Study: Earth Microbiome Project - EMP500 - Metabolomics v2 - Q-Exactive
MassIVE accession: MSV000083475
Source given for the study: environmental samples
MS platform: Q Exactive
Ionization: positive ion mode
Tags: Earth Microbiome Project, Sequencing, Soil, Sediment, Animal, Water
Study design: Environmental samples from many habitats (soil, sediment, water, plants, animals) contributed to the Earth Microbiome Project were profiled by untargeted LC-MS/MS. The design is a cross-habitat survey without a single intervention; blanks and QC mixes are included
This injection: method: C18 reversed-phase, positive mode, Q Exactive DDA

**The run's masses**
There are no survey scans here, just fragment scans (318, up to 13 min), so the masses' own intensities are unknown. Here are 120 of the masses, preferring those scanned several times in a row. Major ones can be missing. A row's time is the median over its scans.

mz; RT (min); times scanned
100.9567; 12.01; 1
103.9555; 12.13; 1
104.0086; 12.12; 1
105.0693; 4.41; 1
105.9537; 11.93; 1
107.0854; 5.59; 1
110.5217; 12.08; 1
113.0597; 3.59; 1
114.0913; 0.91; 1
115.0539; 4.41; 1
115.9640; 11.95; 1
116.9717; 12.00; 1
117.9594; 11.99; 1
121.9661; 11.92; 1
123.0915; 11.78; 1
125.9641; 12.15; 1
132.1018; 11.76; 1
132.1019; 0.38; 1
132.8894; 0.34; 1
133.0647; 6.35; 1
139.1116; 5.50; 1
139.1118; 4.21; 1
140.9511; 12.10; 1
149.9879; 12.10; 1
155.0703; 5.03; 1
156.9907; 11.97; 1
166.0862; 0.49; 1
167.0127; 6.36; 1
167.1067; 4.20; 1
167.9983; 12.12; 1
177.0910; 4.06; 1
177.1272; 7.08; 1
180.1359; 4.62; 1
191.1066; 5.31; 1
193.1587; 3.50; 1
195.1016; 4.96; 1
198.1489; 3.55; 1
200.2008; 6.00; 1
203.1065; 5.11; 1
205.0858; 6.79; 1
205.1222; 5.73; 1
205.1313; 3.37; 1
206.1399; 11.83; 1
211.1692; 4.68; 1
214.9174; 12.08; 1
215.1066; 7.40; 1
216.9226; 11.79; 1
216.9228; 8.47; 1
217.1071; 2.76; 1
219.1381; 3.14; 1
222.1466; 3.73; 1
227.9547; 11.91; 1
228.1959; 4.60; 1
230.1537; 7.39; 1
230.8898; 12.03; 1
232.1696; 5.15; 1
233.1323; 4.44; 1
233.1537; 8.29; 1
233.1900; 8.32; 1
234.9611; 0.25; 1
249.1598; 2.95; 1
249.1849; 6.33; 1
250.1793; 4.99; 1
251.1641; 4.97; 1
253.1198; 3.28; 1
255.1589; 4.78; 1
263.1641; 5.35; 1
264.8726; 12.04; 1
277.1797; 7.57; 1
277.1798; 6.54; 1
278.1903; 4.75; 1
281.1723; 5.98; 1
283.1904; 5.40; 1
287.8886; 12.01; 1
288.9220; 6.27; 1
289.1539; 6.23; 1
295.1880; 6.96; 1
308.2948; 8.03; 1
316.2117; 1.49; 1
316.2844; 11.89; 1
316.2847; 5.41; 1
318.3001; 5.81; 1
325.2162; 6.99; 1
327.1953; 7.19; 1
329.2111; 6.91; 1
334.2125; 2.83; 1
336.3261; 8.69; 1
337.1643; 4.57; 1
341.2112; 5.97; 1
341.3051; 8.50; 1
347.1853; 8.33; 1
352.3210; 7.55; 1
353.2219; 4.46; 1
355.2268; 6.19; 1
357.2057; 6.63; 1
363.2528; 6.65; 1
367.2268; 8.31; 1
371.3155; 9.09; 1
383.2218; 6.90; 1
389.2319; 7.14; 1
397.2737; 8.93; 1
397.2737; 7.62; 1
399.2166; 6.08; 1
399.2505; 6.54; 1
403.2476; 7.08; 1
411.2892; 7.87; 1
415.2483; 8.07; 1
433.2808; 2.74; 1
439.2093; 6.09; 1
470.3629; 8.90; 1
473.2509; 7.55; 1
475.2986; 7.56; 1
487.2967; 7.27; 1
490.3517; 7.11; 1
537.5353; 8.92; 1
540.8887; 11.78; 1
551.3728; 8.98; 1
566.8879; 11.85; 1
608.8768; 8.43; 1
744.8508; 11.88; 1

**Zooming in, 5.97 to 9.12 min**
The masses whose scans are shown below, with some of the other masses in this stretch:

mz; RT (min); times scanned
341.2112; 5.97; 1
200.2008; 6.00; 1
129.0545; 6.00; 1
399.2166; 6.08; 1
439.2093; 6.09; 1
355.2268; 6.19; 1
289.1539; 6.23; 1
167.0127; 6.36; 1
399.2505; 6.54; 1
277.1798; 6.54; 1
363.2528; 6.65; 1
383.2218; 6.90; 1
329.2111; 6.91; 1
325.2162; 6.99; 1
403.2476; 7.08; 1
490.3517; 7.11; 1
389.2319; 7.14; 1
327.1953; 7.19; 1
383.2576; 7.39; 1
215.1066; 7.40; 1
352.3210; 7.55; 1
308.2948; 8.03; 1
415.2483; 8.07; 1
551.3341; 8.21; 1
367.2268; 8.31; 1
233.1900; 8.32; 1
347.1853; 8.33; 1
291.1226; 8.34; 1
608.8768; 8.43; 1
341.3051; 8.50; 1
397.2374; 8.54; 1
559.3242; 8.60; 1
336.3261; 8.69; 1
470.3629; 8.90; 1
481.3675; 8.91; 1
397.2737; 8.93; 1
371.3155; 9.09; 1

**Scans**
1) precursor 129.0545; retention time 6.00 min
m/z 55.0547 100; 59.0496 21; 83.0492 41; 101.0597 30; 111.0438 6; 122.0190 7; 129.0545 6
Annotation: C6H9O3+; most likely C6H8O3 as [M+H]+. No structure assigned. Estimated probability 0.81.
Assigned peaks: 129.0545 C6H9O3+ precursor; 111.0438 C6H7O2+ (loss of H2O); 101.0597 C5H9O2+ (loss of CO); 83.0492 C5H7O+ (loss of CH2O2); 59.0496 C3H7O+ (loss of C3H2O2); 55.0547 C4H7+ (loss of C2H2O3)
Possible structures for C6H8O3 [M+H]+ (probability): Oxepane-2,7-dione, O=C1CCCCC(=O)O1 14%; other 86%

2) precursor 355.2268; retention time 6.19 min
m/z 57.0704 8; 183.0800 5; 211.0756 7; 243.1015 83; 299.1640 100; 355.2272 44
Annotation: Composition C23H31O3+; not identified further. Estimated probability 1.00.
Assigned peaks: 355.2272 C23H31O3+ precursor; 299.1640 C19H23O3+ (loss of C4H8); 243.1015 C15H15O3+; 211.0756 C14H11O2+; 183.0800 C13H11O+; 57.0704 C4H9+

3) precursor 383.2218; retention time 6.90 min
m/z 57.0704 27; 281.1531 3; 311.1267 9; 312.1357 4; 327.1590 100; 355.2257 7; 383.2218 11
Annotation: Tentative composition C24H31O4+. Estimated probability 0.69.
Assigned peaks: 383.2218 C24H31O4+ precursor; 355.2257 C23H31O3+ (loss of CO); 327.1590 C20H23O4+ (loss of C4H8); 311.1267 C19H19O4+ (loss of C5H12); 57.0704 C4H9+

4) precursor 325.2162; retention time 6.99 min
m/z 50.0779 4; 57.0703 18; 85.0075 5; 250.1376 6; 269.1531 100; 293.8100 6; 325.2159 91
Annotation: Composition C22H29O2+; not identified further. Estimated probability 0.92.
Assigned peaks: 325.2159 C22H29O2+ precursor; 269.1531 C18H21O2+ (loss of C4H8); 57.0703 C4H9+
Possible structures for C22H28O2 [M+H]+ (probability): 1-[4-(2,4-ditert-butylphenoxy)phenyl]ethanone, CC(=O)c1ccc(Oc2ccc(C(C)(C)C)cc2C(C)(C)C)cc1 12%; butyl 4-(4-pentylphenyl)benzoate, CCCCCc1ccc(-c2ccc(C(=O)OCCCC)cc2)cc1 4%; other 84%

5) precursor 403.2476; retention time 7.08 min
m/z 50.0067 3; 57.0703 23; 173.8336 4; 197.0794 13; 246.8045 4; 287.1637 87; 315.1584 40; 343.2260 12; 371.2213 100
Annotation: C24H35O5+; most likely C24H34O5 as [M+H]+. No structure assigned. Estimated probability 0.94.
Assigned peaks: 371.2213 C23H31O4+ (loss of CH4O); 343.2260 C22H31O3+ (loss of C2H4O2); 315.1584 C19H23O4+ (loss of C5H12O); 287.1637 C18H23O3+; 57.0703 C4H9+

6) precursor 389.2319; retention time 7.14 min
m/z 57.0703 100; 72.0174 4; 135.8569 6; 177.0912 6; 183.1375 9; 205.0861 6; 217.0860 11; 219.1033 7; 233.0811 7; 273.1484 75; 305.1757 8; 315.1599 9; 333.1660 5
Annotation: Composition C23H33O5+; not identified further. Estimated probability 0.96.
Assigned peaks: 315.1599 C19H23O4+ (loss of C4H10O); 305.1757 C18H25O4+ (loss of C5H8O); 273.1484 C17H21O3+; 233.0811 C13H13O4+; 217.0860 C13H13O3+; 205.0861 C12H13O3+; 183.1375 C11H19O2+; 177.0912 C11H13O2+; 57.0703 C4H9+

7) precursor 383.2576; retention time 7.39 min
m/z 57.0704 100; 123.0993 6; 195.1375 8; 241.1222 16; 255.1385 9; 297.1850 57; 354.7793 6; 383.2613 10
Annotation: Composition C25H35O3+; not identified further. Estimated probability 0.98.
Assigned peaks: 383.2613 C25H35O3+ precursor; 297.1850 C20H25O2+ (loss of C5H10O); 255.1385 C17H19O2+; 241.1222 C16H17O2+; 195.1375 C12H19O2+; 57.0704 C4H9+

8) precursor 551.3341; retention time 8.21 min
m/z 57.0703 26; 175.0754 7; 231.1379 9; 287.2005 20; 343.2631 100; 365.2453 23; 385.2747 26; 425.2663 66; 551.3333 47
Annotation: C32H48NaO6+; most likely C32H48O6 as [M+Na]+. No structure assigned. Estimated probability 0.96.
Assigned peaks: 551.3333 C32H48NaO6+ precursor; 425.2663 C25H38NaO4+; 385.2747 C25H37O3+; 365.2453 C23H34NaO2+; 343.2631 C23H35O2+; 287.2005 C19H27O2+; 231.1379 C15H19O2+; 175.0754 C11H11O2+; 57.0703 C4H9+

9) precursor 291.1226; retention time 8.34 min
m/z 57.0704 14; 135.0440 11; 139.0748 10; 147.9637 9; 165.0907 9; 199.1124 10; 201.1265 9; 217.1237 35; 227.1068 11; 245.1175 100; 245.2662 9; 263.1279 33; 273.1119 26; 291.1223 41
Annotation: Composition C16H19O5+; not identified further. Estimated probability 1.00.
Assigned peaks: 291.1223 C16H19O5+ precursor; 273.1119 C16H17O4+ (loss of H2O); 263.1279 C15H19O4+ (loss of CO); 245.1175 C15H17O3+ (loss of CH2O2); 227.1068 C15H15O2+ (loss of CH2O2 + H2O); 201.1265 C14H17O+ (loss of C2H2O4); 199.1124 C14H15O+ (loss of C2H4O4); 165.0907 C10H13O2+; 139.0748 C8H11O2+; 135.0440 C8H7O2+; 57.0704 C4H9+

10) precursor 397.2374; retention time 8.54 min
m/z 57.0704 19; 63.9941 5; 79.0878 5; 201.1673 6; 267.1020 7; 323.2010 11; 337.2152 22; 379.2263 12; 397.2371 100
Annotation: Composition C25H33O4+; not identified further. Estimated probability 0.99.
Assigned peaks: 397.2371 C25H33O4+ precursor; 379.2263 C25H31O3+ (loss of H2O); 337.2152 C23H29O2+ (loss of C2H4O2); 323.2010 C22H27O2+ (loss of C3H6O2); 267.1020 C17H15O3+; 63.9941 C4O+•; 57.0704 C4H9+

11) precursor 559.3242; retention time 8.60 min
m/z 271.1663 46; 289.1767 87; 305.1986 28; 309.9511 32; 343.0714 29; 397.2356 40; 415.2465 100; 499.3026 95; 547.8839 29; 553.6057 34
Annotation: C30H48NaO8+; most likely C30H48O8 as [M+Na]+. No structure assigned. Estimated probability 0.92.
Assigned peaks: 499.3026 C28H44NaO6+ (loss of C2H4O2); 397.2356 C23H34NaO4+; 289.1767 C16H26NaO3+; 271.1663 C16H24NaO2+

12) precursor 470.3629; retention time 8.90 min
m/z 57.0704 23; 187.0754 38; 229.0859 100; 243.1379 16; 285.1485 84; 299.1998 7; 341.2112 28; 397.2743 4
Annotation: C30H48NO3+; most likely C30H44O3 as [M+NH4]+. No structure assigned. Estimated probability 0.92.
Assigned peaks: 397.2743 C26H37O3+ (loss of C4H11N); 341.2112 C22H29O3+; 299.1998 C20H27O2+; 285.1485 C18H21O3+; 243.1379 C16H19O2+; 229.0859 C14H13O3+; 187.0754 C12H11O2+; 57.0704 C4H9+

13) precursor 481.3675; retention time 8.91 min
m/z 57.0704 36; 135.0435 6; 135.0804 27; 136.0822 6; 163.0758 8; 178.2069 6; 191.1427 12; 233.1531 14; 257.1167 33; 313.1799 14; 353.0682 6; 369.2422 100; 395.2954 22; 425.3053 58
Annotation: Tentative composition C32H49O3+. Estimated probability 0.69.
Assigned peaks: 425.3053 C28H41O3+ (loss of C4H8); 395.2954 C27H39O2+ (loss of C5H10O); 369.2422 C24H33O3+; 313.1799 C20H25O3+; 257.1167 C16H17O3+; 233.1531 C15H21O2+; 191.1427 C13H19O+; 163.0758 C10H11O2+; 135.0804 C9H11O+; 135.0435 C8H7O2+; 57.0704 C4H9+

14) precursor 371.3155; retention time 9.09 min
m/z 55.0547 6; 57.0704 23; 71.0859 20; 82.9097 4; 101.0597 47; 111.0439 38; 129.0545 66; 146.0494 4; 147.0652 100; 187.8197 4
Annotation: [M+H]+, C22H42O4, CCCCC(CC)COC(=O)CCCCC(=O)OCC(CC)CCCC, Di(2-ethylhexyl) adipate [level 2].
Assigned peaks: 147.0652 C6H11O4+; 129.0545 C6H9O3+; 111.0439 C6H7O2+; 101.0597 C5H9O2+; 71.0859 C5H11+; 57.0704 C4H9+ (piece *CCCC); 55.0547 C4H7+

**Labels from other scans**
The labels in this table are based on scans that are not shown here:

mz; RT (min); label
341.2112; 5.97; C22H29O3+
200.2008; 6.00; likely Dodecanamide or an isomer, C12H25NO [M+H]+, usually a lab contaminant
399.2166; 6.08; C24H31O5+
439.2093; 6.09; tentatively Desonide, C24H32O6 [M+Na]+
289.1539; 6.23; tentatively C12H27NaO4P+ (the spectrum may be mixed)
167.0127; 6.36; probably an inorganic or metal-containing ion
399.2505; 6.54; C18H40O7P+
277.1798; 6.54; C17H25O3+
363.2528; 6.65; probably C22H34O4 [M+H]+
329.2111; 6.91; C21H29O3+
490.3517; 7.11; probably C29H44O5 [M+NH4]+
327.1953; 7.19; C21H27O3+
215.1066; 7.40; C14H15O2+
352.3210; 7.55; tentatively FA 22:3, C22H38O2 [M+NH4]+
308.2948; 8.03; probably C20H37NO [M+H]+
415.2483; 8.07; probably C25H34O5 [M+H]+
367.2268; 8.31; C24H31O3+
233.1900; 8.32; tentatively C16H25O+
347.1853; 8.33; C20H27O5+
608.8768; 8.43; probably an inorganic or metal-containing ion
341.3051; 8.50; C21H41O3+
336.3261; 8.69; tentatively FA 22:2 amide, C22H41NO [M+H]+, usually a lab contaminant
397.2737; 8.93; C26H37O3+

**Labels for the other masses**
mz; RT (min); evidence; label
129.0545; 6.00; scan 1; probably C6H8O3 [M+H]+
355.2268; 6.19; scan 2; C23H31O3+
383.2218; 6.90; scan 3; tentatively C24H31O4+
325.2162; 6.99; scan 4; C22H29O2+
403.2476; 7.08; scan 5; probably C24H34O5 [M+H]+
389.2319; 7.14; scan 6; C23H33O5+
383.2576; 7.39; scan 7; C25H35O3+
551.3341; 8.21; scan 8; probably C32H48O6 [M+Na]+
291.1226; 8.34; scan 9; C16H19O5+
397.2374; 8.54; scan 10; C25H33O4+
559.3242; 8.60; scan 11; probably C30H48O8 [M+Na]+
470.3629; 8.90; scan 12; probably C30H44O3 [M+NH4]+
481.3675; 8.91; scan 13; tentatively C32H49O3+
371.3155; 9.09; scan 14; putatively Di(2-ethylhexyl) adipate, C22H42O4 [M+H]+, usually a lab contaminant